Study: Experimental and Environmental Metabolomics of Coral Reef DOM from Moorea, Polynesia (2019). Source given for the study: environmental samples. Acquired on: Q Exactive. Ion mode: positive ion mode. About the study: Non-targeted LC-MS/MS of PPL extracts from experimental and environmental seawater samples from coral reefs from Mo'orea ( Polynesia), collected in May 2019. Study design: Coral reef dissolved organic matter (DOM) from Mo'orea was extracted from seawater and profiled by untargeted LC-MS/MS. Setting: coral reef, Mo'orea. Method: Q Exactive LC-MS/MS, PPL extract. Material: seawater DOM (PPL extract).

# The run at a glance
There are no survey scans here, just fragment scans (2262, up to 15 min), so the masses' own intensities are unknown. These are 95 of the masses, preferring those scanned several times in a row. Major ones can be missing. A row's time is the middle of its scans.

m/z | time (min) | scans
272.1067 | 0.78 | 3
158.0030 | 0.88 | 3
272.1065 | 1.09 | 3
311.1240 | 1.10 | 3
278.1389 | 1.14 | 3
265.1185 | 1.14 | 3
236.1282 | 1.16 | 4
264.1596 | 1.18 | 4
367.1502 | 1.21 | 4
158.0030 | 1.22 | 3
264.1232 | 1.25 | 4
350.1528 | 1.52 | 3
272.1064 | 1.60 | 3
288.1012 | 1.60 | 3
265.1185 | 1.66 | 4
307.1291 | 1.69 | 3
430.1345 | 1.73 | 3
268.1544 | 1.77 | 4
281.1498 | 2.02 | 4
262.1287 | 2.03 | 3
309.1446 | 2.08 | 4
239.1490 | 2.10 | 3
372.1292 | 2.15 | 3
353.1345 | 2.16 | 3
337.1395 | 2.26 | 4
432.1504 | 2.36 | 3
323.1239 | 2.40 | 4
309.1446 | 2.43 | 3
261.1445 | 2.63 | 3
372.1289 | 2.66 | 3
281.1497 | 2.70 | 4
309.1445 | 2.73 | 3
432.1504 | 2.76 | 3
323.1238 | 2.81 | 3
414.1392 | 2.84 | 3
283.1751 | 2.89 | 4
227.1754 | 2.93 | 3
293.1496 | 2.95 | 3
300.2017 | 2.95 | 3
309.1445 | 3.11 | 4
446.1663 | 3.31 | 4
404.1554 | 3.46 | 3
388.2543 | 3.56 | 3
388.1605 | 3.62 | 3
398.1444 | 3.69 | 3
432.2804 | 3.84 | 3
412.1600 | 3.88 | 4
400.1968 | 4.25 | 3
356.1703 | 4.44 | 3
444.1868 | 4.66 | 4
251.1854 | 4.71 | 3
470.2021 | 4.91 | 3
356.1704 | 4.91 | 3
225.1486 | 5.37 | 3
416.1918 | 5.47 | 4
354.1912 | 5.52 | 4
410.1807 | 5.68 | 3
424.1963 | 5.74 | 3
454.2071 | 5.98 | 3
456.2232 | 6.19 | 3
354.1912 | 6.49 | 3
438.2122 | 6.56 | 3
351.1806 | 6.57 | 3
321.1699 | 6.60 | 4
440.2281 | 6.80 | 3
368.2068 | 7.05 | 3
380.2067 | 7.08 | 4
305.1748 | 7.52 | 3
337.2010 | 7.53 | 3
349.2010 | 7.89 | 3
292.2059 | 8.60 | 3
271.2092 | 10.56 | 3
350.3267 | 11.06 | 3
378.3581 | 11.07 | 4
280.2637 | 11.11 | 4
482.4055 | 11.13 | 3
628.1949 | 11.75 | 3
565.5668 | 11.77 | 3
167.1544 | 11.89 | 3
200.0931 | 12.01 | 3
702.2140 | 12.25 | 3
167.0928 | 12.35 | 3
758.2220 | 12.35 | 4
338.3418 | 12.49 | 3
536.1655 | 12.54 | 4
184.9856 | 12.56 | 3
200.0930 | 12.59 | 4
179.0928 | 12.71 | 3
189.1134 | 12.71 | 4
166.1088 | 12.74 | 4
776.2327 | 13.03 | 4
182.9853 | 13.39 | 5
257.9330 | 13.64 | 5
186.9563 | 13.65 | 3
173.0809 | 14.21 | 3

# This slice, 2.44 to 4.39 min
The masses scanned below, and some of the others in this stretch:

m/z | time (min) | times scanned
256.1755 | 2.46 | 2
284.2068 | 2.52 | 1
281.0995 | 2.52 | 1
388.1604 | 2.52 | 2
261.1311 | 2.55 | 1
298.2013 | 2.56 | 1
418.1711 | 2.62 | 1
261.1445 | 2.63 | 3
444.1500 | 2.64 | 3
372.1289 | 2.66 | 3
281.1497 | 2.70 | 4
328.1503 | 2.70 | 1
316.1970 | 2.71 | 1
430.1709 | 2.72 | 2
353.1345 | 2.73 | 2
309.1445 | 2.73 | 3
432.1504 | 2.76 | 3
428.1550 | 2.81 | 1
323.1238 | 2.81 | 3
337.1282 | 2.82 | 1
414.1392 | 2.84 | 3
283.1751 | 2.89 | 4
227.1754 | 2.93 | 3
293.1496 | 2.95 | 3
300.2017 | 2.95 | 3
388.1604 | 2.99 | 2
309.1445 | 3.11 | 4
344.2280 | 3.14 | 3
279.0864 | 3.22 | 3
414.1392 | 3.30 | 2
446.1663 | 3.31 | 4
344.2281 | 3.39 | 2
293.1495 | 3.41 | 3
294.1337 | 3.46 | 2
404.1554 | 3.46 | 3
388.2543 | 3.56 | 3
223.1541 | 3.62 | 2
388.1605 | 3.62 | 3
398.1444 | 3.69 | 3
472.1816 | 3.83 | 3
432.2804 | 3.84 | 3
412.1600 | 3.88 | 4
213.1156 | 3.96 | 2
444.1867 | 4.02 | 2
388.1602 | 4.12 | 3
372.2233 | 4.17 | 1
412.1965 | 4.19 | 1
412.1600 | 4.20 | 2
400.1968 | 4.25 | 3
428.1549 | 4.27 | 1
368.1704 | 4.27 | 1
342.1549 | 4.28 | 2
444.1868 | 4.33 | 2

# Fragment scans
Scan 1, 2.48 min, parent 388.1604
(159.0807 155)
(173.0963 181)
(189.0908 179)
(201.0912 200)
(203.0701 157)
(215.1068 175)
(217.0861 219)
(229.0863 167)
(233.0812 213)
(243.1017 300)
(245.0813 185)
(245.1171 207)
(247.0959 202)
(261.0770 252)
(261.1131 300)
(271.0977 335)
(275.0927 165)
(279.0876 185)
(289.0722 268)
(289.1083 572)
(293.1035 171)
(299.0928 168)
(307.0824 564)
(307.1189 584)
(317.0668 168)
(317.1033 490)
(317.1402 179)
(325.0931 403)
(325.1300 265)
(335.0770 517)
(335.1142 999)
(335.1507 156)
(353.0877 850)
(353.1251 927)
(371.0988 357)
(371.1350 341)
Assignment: C17H26NO9+; most likely C17H22O9 as [M+NH4]+. No structure assigned.

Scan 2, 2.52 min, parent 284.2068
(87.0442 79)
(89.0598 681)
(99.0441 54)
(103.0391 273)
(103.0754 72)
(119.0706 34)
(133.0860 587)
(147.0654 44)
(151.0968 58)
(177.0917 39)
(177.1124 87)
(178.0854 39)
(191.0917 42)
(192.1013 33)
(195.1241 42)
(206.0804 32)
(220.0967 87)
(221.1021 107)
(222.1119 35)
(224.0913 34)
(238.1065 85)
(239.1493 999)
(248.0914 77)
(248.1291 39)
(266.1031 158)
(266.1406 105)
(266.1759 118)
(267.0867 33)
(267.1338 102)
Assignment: C12H30NO6+; most likely C12H26O6 as [M+NH4]+. No structure assigned.
Fragment ions: 239.1493: C10H23O6+ (loss of C2H7N) | 151.0968: C6H15O4+ (loss of C6H15NO2) | 147.0654: C6H11O4+ | 133.0860: C6H13O3+ | 103.0754: C5H11O2+ | 103.0391: C4H7O3+ | 99.0441: C5H7O2+ | 89.0598: C4H9O2+ | 87.0442: C4H7O2+

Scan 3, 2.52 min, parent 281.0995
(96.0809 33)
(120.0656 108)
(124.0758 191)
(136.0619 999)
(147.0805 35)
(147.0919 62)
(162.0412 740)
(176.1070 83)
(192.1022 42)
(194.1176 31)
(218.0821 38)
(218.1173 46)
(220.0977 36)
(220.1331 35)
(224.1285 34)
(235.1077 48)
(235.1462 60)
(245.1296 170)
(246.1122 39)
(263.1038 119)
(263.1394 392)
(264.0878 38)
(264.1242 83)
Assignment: Tentative composition C12H18NaO6+. Another ion of the same compound would help confirm this. Much of the strong signal is not assigned to this ion.

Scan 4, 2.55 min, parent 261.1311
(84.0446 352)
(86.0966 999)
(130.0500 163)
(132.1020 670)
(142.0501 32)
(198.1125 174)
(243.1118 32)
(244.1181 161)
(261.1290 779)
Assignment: Small ions: 132.1020 C6H14NO2+, 86.0966 C5H12N+, 84.0446 C4H6NO+. Often a marker: 86.0966 (leucine or isoleucine immonium), 84.0446 (glutamate or glutamine fragment); isomers are possible. No formula scored well. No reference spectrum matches.

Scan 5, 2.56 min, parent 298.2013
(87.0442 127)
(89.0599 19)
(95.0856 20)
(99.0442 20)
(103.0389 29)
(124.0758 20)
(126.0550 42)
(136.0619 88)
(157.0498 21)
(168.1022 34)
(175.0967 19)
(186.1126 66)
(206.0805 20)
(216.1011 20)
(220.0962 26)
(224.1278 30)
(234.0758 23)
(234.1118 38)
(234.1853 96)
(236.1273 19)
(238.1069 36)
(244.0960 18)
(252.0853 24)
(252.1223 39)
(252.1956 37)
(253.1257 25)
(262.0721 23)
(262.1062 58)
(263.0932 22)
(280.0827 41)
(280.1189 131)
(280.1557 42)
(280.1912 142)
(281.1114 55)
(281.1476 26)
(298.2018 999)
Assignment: Tentative composition C16H28NO4+. This scan alone may not settle the call.

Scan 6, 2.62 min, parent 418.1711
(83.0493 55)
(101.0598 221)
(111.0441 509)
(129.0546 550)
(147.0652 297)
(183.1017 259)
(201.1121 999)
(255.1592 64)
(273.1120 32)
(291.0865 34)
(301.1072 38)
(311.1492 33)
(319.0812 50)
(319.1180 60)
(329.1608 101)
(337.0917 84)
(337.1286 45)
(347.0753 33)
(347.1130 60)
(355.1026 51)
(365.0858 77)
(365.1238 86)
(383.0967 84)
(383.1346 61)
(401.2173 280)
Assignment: C18H28NO10+; most likely C18H24O10 as [M+NH4]+. No structure assigned. This scan alone may not settle the call.
Fragment ions: 383.1346: C18H23O9+ (loss of H2O + NH3) | 365.1238: C18H21O8+ (loss of 2 H2O + NH3) | 355.1026: C16H19O9+ | 347.1130: C18H19O7+ | 337.1286: C17H21O7+ | 337.0917: C16H17O8+ | 329.1608: C16H25O7+ (loss of C2H3NO3) | 319.1180: C17H19O6+ | 319.0812: C16H15O7+ | 255.1592: C14H23O4+ (loss of C4H5NO6) | 201.1121: C10H17O4+ | 183.1017: C10H15O3+ | 147.0652: C6H11O4+ | 129.0546: C6H9O3+ | 111.0441: C6H7O2+ | 101.0598: C5H9O2+ | 83.0493: C5H7O+

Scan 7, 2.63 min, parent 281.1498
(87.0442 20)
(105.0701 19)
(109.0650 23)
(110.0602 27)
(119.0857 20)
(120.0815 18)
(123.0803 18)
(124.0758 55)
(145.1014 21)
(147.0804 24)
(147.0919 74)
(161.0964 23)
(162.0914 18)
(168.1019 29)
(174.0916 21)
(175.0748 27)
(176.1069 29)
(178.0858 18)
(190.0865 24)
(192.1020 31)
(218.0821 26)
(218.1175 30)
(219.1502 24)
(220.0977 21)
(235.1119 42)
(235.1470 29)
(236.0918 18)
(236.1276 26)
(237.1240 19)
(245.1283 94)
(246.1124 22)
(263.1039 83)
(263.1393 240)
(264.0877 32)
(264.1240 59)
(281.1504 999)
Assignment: Tentative composition C14H21N2O4+.
Fragment ions: 281.1504: C14H21N2O4+ precursor | 264.1240: C14H18NO4+ (loss of NH3) | 263.1393: C14H19N2O3+ (loss of H2O) | 246.1124: C14H16NO3+ (loss of H2O + NH3) | 245.1283: C14H17N2O2+ (loss of 2 H2O) | 237.1240: C12H17N2O3+ (loss of C2H4O) | 236.1276: C13H18NO3+ (loss of CH3NO) | 236.0918: C12H14NO4+ (loss of C2H7N) | 220.0977: C12H14NO3+ (loss of C2H7NO) | 219.1502: C13H19N2O+ (loss of CH2O3) | 218.1175: C13H16NO2+ (loss of CH5NO2) | 218.0821: C12H12NO3+ | 192.1020: C11H14NO2+ (loss of C3H7NO2) | 190.0865: C11H12NO2+ (loss of C3H9NO2) | 178.0858: C10H12NO2+ (loss of C4H9NO2) | 176.1069: C11H14NO+ (loss of C3H7NO3) | 175.0748: C11H11O2+ (loss of C3H10N2O2) | 174.0916: C11H12NO+ (loss of C3H9NO3) | 168.1019: C9H14NO2+ (loss of C5H7NO2) | 162.0914: C10H12NO+ (loss of C4H9NO3) | 161.0964: C11H13O+ (loss of C3H8N2O3) | 147.0919: C9H11N2+ (loss of C5H10O4) | 147.0804: C10H11O+ (loss of C4H10N2O3) | 145.1014: C11H13+ (loss of C3H8N2O4) | 124.0758: C7H10NO+ (loss of C7H11NO3) | 123.0803: C8H11O+ (loss of C6H10N2O3) | 120.0815: C8H10N+ (loss of C6H11NO4) | 119.0857: C9H11+ (loss of C5H10N2O4) | 110.0602: C6H8NO+ (loss of C8H13NO3) | 109.0650: C7H9O+ (loss of C7H12N2O3) | 105.0701: C8H9+ (loss of C6H12N2O4) | 87.0442: C4H7O2+ (loss of C10H14N2O2)

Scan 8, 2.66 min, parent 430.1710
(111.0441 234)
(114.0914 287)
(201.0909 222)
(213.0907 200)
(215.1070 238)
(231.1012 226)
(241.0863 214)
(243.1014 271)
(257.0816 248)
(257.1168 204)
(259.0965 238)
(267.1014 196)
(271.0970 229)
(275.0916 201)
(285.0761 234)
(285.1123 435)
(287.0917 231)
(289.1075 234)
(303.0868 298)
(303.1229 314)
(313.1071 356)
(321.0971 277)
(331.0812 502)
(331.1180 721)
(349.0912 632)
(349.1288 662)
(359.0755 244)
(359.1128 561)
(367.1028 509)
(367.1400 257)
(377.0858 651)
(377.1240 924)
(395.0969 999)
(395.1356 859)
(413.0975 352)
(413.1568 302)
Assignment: The ion is C19H28NO10+.
Fragment ions: 377.1240: C19H21O8+ (loss of 2 H2O + NH3) | 367.1400: C18H23O8+ (loss of CH5NO2) | 367.1028: C17H19O9+ | 359.1128: C19H19O7+ | 349.1288: C18H21O7+ | 349.0912: C17H17O8+ | 331.1180: C18H19O6+ | 331.0812: C17H15O7+ | 321.0971: C16H17O7+ | 313.1071: C18H17O5+ | 303.1229: C17H19O5+ | 303.0868: C16H15O6+ | 289.1075: C16H17O5+ | 287.0917: C16H15O5+ | 285.1123: C17H17O4+ | 285.0761: C16H13O5+ | 271.0970: C16H15O4+ | 267.1014: C17H15O3+ | 257.1168: C16H17O3+ | 231.1012: C14H15O3+ (loss of C5H13NO7) | 215.1070: C14H15O2+ | 213.0907: C14H13O2+ | 201.0909: C13H13O2+ | 111.0441: C6H7O2+

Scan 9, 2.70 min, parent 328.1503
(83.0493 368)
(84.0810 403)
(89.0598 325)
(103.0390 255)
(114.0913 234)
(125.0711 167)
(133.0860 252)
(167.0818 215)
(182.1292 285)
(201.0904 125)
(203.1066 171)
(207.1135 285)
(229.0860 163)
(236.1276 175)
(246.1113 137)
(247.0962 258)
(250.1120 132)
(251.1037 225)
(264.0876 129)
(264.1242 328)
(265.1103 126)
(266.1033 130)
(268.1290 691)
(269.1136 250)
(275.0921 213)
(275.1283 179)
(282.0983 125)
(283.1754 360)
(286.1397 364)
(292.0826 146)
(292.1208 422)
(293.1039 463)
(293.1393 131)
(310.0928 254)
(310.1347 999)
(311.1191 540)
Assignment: Neutral losses: C2H2O to 286.1397, C2H4O2 to 268.1290, C8H13NO5 to 125.0711. Small ions: 167.0818 C8H11N2O2+, 133.0860 C6H13O3+, 125.0711 C6H9N2O+, 114.0913 C6H12NO+, 103.0390 C4H7O3+, 89.0598 C4H9O2+, 84.0810 C5H10N+, 83.0493 C5H7O+. Often a marker: 133.0860 (polyethylene glycol unit), 89.0598 (polyethylene glycol unit), 84.0810 (lysine or pipecolate immonium); isomers are possible. No formula scored well. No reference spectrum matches.

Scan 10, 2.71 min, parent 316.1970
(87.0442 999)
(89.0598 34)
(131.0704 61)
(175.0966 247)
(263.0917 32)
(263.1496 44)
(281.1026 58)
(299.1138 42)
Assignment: Tentative composition C12H30NO8+.
Fragment ions: 263.1496: C12H23O6+ (loss of 2 H2O + NH3) | 131.0704: C6H11O3+ | 87.0442: C4H7O2+

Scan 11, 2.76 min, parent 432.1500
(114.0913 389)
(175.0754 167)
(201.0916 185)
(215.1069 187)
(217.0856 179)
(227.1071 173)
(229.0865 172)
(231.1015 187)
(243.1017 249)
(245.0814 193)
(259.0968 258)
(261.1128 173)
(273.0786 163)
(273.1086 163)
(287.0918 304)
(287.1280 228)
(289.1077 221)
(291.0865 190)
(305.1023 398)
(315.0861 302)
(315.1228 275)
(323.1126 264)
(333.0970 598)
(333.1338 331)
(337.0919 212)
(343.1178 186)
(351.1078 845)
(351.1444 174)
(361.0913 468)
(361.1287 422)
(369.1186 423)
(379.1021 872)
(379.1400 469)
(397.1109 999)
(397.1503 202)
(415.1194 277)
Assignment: The ion is C18H26NO11+.
Fragment ions: 379.1021: C18H19O9+ (loss of 2 H2O + NH3) | 369.1186: C17H21O9+ (loss of CH5NO2) | 361.0913: C18H17O8+ | 351.1078: C17H19O8+ | 337.0919: C16H17O8+ | 333.0970: C17H17O7+ | 323.1126: C16H19O7+ (loss of C2H7NO4) | 315.0861: C17H15O6+ | 305.1023: C16H17O6+ | 291.0865: C15H15O6+ | 289.1077: C16H17O5+ | 287.1280: C17H19O4+ | 287.0918: C16H15O5+ | 261.1128: C15H17O4+ (loss of C3H9NO7) | 259.0968: C15H15O4+ | 243.1017: C15H15O3+ | 231.1015: C14H15O3+ | 229.0865: C14H13O3+ | 227.1071: C15H15O2+ | 217.0856: C13H13O3+ | 215.1069: C14H15O2+ | 201.0916: C13H13O2+ | 175.0754: C11H11O2+

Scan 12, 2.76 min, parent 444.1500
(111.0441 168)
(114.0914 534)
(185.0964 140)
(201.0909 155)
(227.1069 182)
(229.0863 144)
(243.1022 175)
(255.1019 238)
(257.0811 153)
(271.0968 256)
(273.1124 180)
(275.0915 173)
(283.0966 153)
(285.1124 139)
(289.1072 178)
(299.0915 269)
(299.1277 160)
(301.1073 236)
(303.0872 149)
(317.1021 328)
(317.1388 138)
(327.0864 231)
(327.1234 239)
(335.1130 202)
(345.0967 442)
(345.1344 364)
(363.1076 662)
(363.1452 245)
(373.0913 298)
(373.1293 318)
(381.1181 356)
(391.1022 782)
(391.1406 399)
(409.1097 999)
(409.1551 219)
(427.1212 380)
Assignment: The ion is C19H26NO11+.
Fragment ions: 391.1022: C19H19O9+ (loss of 2 H2O + NH3) | 381.1181: C18H21O9+ (loss of CH5NO2) | 373.0913: C19H17O8+ | 363.1076: C18H19O8+ | 345.0967: C18H17O7+ | 335.1130: C17H19O7+ (loss of C2H7NO4) | 327.0864: C18H15O6+ | 317.1388: C18H21O5+ (loss of CH5NO6) | 317.1021: C17H17O6+ | 303.0872: C16H15O6+ | 301.1073: C17H17O5+ | 299.1277: C18H19O4+ | 299.0915: C17H15O5+ | 289.1072: C16H17O5+ (loss of C3H9NO6) | 285.1124: C17H17O4+ | 283.0966: C17H15O4+ | 275.0915: C15H15O5+ (loss of C4H11NO6) | 273.1124: C16H17O4+ (loss of C3H9NO7) | 271.0968: C16H15O4+ | 255.1019: C16H15O3+ | 243.1022: C15H15O3+ | 229.0863: C14H13O3+ | 227.1069: C15H15O2+ | 201.0909: C13H13O2+ | 185.0964: C13H13O+ | 111.0441: C6H7O2+

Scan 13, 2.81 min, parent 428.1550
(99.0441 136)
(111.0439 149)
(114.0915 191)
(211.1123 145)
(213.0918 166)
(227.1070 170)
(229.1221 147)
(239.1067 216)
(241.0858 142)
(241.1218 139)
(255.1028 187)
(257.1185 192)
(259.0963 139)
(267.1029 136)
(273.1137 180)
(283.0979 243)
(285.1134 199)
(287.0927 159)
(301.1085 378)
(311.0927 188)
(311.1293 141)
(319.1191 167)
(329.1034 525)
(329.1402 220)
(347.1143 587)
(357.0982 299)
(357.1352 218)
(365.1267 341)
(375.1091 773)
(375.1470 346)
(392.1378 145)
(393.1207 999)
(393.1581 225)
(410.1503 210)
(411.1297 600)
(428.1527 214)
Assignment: C19H26NO10+; most likely C19H22O10 as [M+NH4]+. No structure assigned.

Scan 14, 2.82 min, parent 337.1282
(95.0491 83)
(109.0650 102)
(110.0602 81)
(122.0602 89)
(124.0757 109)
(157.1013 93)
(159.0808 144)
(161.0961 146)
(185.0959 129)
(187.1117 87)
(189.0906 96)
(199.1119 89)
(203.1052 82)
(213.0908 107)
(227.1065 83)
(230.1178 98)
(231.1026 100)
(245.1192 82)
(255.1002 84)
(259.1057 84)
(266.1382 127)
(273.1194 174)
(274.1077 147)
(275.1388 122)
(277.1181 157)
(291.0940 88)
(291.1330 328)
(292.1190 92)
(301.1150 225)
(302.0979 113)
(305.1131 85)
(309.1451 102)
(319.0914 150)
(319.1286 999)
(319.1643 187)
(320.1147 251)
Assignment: Tentative composition C17H21O7+. Possibly formed in the source.

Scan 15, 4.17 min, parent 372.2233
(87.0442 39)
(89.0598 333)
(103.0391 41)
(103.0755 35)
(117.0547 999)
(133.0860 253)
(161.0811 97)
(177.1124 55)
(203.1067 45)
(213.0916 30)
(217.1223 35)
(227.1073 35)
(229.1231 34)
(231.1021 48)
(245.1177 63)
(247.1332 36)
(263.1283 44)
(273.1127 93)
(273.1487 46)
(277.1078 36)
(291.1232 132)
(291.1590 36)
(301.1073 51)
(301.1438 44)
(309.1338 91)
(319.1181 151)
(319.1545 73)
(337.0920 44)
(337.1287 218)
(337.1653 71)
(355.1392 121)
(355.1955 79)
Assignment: [M+NH4]+ of C15H30O9; a weak lead is COC(=O)COCCOCCOCCOCCOCCOCCO or something close to it. Class: Carboxylic acids and derivatives.
Possible structures for C15H30O9 [M+NH4]+ (probability): COC(=O)COCCOCCOCCOCCOCCOCCO, p=0.17 | O=C(O)CCOCCOCCOCCOCCOCCOCCO, p=0.04 | something else, p=0.79
Fragment ions: 355.1955: C15H31O9+ (loss of NH3) | 203.1067: C13H15O2+ | 177.1124: C8H17O4+ (loss of C7H17NO5) | 161.0811: C7H13O4+ | 133.0860: C6H13O3+ | 117.0547: C5H9O3+ | 103.0391: C4H7O3+ | 89.0598: C4H9O2+

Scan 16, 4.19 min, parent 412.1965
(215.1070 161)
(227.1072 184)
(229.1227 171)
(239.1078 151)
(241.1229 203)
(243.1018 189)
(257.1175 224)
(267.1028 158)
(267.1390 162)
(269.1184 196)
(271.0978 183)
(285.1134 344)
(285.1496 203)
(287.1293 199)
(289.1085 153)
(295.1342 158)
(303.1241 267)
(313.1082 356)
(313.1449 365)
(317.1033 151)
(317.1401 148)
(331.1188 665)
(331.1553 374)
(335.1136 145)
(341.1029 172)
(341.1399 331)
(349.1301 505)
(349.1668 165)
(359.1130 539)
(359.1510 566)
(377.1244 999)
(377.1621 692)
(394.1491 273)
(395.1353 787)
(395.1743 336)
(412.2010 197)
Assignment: C20H30NO8+; most likely C20H26O8 as [M+NH4]+. No structure assigned.

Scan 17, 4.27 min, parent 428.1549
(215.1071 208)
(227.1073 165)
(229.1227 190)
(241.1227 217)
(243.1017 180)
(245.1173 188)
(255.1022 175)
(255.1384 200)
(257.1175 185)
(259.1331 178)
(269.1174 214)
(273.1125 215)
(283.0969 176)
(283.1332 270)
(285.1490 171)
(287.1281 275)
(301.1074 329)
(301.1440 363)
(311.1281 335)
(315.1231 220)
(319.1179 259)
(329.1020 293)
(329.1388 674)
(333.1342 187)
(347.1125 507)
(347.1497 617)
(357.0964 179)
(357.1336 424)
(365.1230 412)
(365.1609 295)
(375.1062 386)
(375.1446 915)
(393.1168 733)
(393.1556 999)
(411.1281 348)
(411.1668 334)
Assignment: C19H26NO10+; most likely C19H22O10 as [M+NH4]+. No structure assigned.
Fragment ions: 411.1281: C19H23O10+ (loss of NH3) | 365.1230: C18H21O8+ (loss of CH5NO2) | 357.0964: C19H17O7+ | 347.1125: C18H19O7+ | 333.1342: C18H21O6+ (loss of CH5NO4) | 329.1020: C18H17O6+ | 319.1179: C17H19O6+ (loss of C2H7NO4) | 315.1231: C18H19O5+ | 301.1440: C18H21O4+ (loss of CH5NO6) | 301.1074: C17H17O5+ | 287.1281: C17H19O4+ (loss of C2H7NO6) | 285.1490: C18H21O3+ (loss of CH5NO7) | 283.1332: C18H19O3+ | 283.0969: C17H15O4+ | 273.1125: C16H17O4+ (loss of C3H9NO6) | 269.1174: C17H17O3+ | 259.1331: C16H19O3+ (loss of C3H7NO7) | 257.1175: C16H17O3+ (loss of C3H9NO7) | 255.1384: C17H19O2+ (loss of C2H7NO8) | 255.1022: C16H15O3+ | 245.1173: C15H17O3+ (loss of C4H9NO7) | 243.1017: C15H15O3+ (loss of C4H11NO7) | 241.1227: C16H17O2+ (loss of C3H9NO8) | 229.1227: C15H17O2+ (loss of C4H9NO8) | 227.1073: C15H15O2+ | 215.1071: C14H15O2+

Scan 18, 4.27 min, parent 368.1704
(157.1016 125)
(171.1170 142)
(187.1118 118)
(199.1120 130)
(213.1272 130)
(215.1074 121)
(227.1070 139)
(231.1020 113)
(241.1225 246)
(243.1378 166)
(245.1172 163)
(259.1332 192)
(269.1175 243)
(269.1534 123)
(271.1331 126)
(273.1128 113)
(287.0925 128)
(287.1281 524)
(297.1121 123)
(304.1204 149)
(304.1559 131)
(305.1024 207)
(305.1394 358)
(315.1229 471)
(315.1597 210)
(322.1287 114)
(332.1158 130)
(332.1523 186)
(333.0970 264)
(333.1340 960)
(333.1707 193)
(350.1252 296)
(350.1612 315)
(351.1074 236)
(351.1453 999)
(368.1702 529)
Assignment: The ion is C18H26NO7+.
Fragment ions: 368.1702: C18H26NO7+ precursor | 350.1612: C18H24NO6+ (loss of H2O) | 333.1340: C18H21O6+ (loss of H2O + NH3) | 322.1287: C16H20NO6+ (loss of C2H6O) | 315.1229: C18H19O5+ (loss of 2 H2O + NH3) | 305.1394: C17H21O5+ (loss of CH5NO2) | 305.1024: C16H17O6+ | 297.1121: C18H17O4+ | 287.1281: C17H19O4+ | 287.0925: C16H15O5+ | 273.1128: C16H17O4+ | 271.1331: C17H19O3+ | 269.1175: C17H17O3+ | 259.1332: C16H19O3+ (loss of C2H7NO4) | 245.1172: C15H17O3+ (loss of C3H9NO4) | 243.1378: C16H19O2+ (loss of C2H7NO5) | 241.1225: C16H17O2+ | 231.1020: C14H15O3+ (loss of C4H11NO4) | 227.1070: C15H15O2+ | 215.1074: C14H15O2+ (loss of C4H11NO5) | 213.1272: C15H17O+ (loss of C3H9NO6) | 199.1120: C14H15O+ (loss of C4H11NO6) | 187.1118: C13H15O+ (loss of C5H11NO6) | 171.1170: C13H15+ (loss of C5H11NO7) | 157.1016: C12H13+

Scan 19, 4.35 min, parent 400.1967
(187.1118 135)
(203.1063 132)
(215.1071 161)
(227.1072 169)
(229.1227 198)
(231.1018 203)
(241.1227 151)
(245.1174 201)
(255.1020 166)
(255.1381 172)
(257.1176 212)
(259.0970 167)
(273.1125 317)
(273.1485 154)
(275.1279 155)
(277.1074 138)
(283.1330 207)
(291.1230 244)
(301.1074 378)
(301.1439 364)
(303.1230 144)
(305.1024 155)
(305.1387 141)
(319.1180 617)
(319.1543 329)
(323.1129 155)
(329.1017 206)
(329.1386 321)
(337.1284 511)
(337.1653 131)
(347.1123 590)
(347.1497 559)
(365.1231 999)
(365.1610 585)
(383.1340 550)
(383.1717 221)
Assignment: C19H30NO8+; most likely C19H26O8 as [M+NH4]+. No structure assigned.
Fragment ions: 383.1717: C19H27O8+ (loss of NH3) | 365.1610: C19H25O7+ (loss of H2O + NH3) | 347.1497: C19H23O6+ (loss of 2 H2O + NH3) | 337.1653: C18H25O6+ (loss of CH5NO2) | 337.1284: C17H21O7+ | 329.1386: C19H21O5+ | 323.1129: C16H19O7+ | 319.1543: C18H23O5+ | 319.1180: C17H19O6+ | 305.1387: C17H21O5+ | 305.1024: C16H17O6+ | 303.1230: C17H19O5+ | 301.1439: C18H21O4+ | 301.1074: C17H17O5+ | 291.1230: C16H19O5+ | 283.1330: C18H19O3+ | 275.1279: C16H19O4+ | 273.1485: C17H21O3+ | 273.1125: C16H17O4+ | 257.1176: C16H17O3+ | 255.1381: C17H19O2+ | 255.1020: C16H15O3+ | 241.1227: C16H17O2+ | 215.1071: C14H15O2+ | 203.1063: C13H15O2+ (loss of C6H15NO6) | 187.1118: C13H15O+

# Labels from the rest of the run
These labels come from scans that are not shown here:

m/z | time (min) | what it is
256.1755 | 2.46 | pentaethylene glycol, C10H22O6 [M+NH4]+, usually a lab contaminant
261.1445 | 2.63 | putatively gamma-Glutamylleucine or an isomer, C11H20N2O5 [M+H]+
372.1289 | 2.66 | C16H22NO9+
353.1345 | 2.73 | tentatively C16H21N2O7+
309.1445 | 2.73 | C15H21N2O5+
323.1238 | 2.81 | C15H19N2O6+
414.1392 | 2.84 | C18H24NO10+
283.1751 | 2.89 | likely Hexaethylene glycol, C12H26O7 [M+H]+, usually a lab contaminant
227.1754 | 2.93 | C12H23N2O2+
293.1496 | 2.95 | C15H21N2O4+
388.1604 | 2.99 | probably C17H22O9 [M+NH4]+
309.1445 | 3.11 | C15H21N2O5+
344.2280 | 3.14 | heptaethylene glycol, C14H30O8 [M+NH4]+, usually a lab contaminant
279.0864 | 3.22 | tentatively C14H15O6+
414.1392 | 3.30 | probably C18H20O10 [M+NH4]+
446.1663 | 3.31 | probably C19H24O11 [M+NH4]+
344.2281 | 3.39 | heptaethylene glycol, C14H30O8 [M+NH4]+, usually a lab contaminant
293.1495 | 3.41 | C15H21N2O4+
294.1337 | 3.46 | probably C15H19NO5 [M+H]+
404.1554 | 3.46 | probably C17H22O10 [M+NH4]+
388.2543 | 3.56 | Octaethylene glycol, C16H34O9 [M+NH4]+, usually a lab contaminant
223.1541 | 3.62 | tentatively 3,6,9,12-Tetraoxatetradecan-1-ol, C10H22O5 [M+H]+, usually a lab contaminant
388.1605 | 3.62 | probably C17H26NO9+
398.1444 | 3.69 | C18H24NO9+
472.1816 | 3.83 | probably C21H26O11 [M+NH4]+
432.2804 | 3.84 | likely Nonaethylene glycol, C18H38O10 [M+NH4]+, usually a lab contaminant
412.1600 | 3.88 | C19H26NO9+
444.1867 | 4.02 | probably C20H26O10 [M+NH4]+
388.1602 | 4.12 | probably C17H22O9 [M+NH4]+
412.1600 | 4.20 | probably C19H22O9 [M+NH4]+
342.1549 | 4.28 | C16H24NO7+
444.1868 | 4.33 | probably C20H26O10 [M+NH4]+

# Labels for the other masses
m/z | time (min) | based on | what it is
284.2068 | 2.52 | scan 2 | probably C12H26O6 [M+NH4]+
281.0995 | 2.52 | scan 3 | tentatively C12H18NaO6+ (the spectrum may be mixed)
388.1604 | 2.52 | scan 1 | probably C17H22O9 [M+NH4]+
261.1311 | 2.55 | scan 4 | unknown
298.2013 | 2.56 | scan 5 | tentatively C16H28NO4+
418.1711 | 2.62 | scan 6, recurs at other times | probably C18H24O10 [M+NH4]+ (perhaps background, or a peak's tail)
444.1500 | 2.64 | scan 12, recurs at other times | C19H26NO11+ (perhaps background, or a peak's tail)
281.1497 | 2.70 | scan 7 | tentatively C14H21N2O4+
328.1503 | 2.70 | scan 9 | unknown
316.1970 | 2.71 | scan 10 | tentatively C12H30NO8+
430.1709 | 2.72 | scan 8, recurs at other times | C19H28NO10+ (perhaps background, or a peak's tail)
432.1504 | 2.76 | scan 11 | C18H26NO11+
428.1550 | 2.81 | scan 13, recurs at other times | probably C19H22O10 [M+NH4]+ (perhaps background, or a peak's tail)
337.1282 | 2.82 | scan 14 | tentatively C17H21O7+
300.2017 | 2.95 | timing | probably [M+NH4]+ of the molecule that gives 283.1751 (likely Hexaethylene glycol), usually a lab contaminant
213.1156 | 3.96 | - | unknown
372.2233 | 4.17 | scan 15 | tentatively COC(=O)COCCOCCOCCOCCOCCOCCO or an isomer, C15H30O9 [M+NH4]+, usually a lab contaminant
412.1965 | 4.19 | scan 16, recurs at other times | probably C20H26O8 [M+NH4]+ (perhaps background, or a peak's tail)
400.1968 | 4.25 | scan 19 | probably C19H26O8 [M+NH4]+
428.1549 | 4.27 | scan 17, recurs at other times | probably C19H22O10 [M+NH4]+ (perhaps background, or a peak's tail)
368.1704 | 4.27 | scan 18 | C18H26NO7+

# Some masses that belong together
- At 2.89 min, 2 masses probably come from one molecule, likely Hexaethylene glycol (C12H26O7), usually a lab contaminant: 283.1751 [M+H]+ and 300.2017 [M+NH4]+.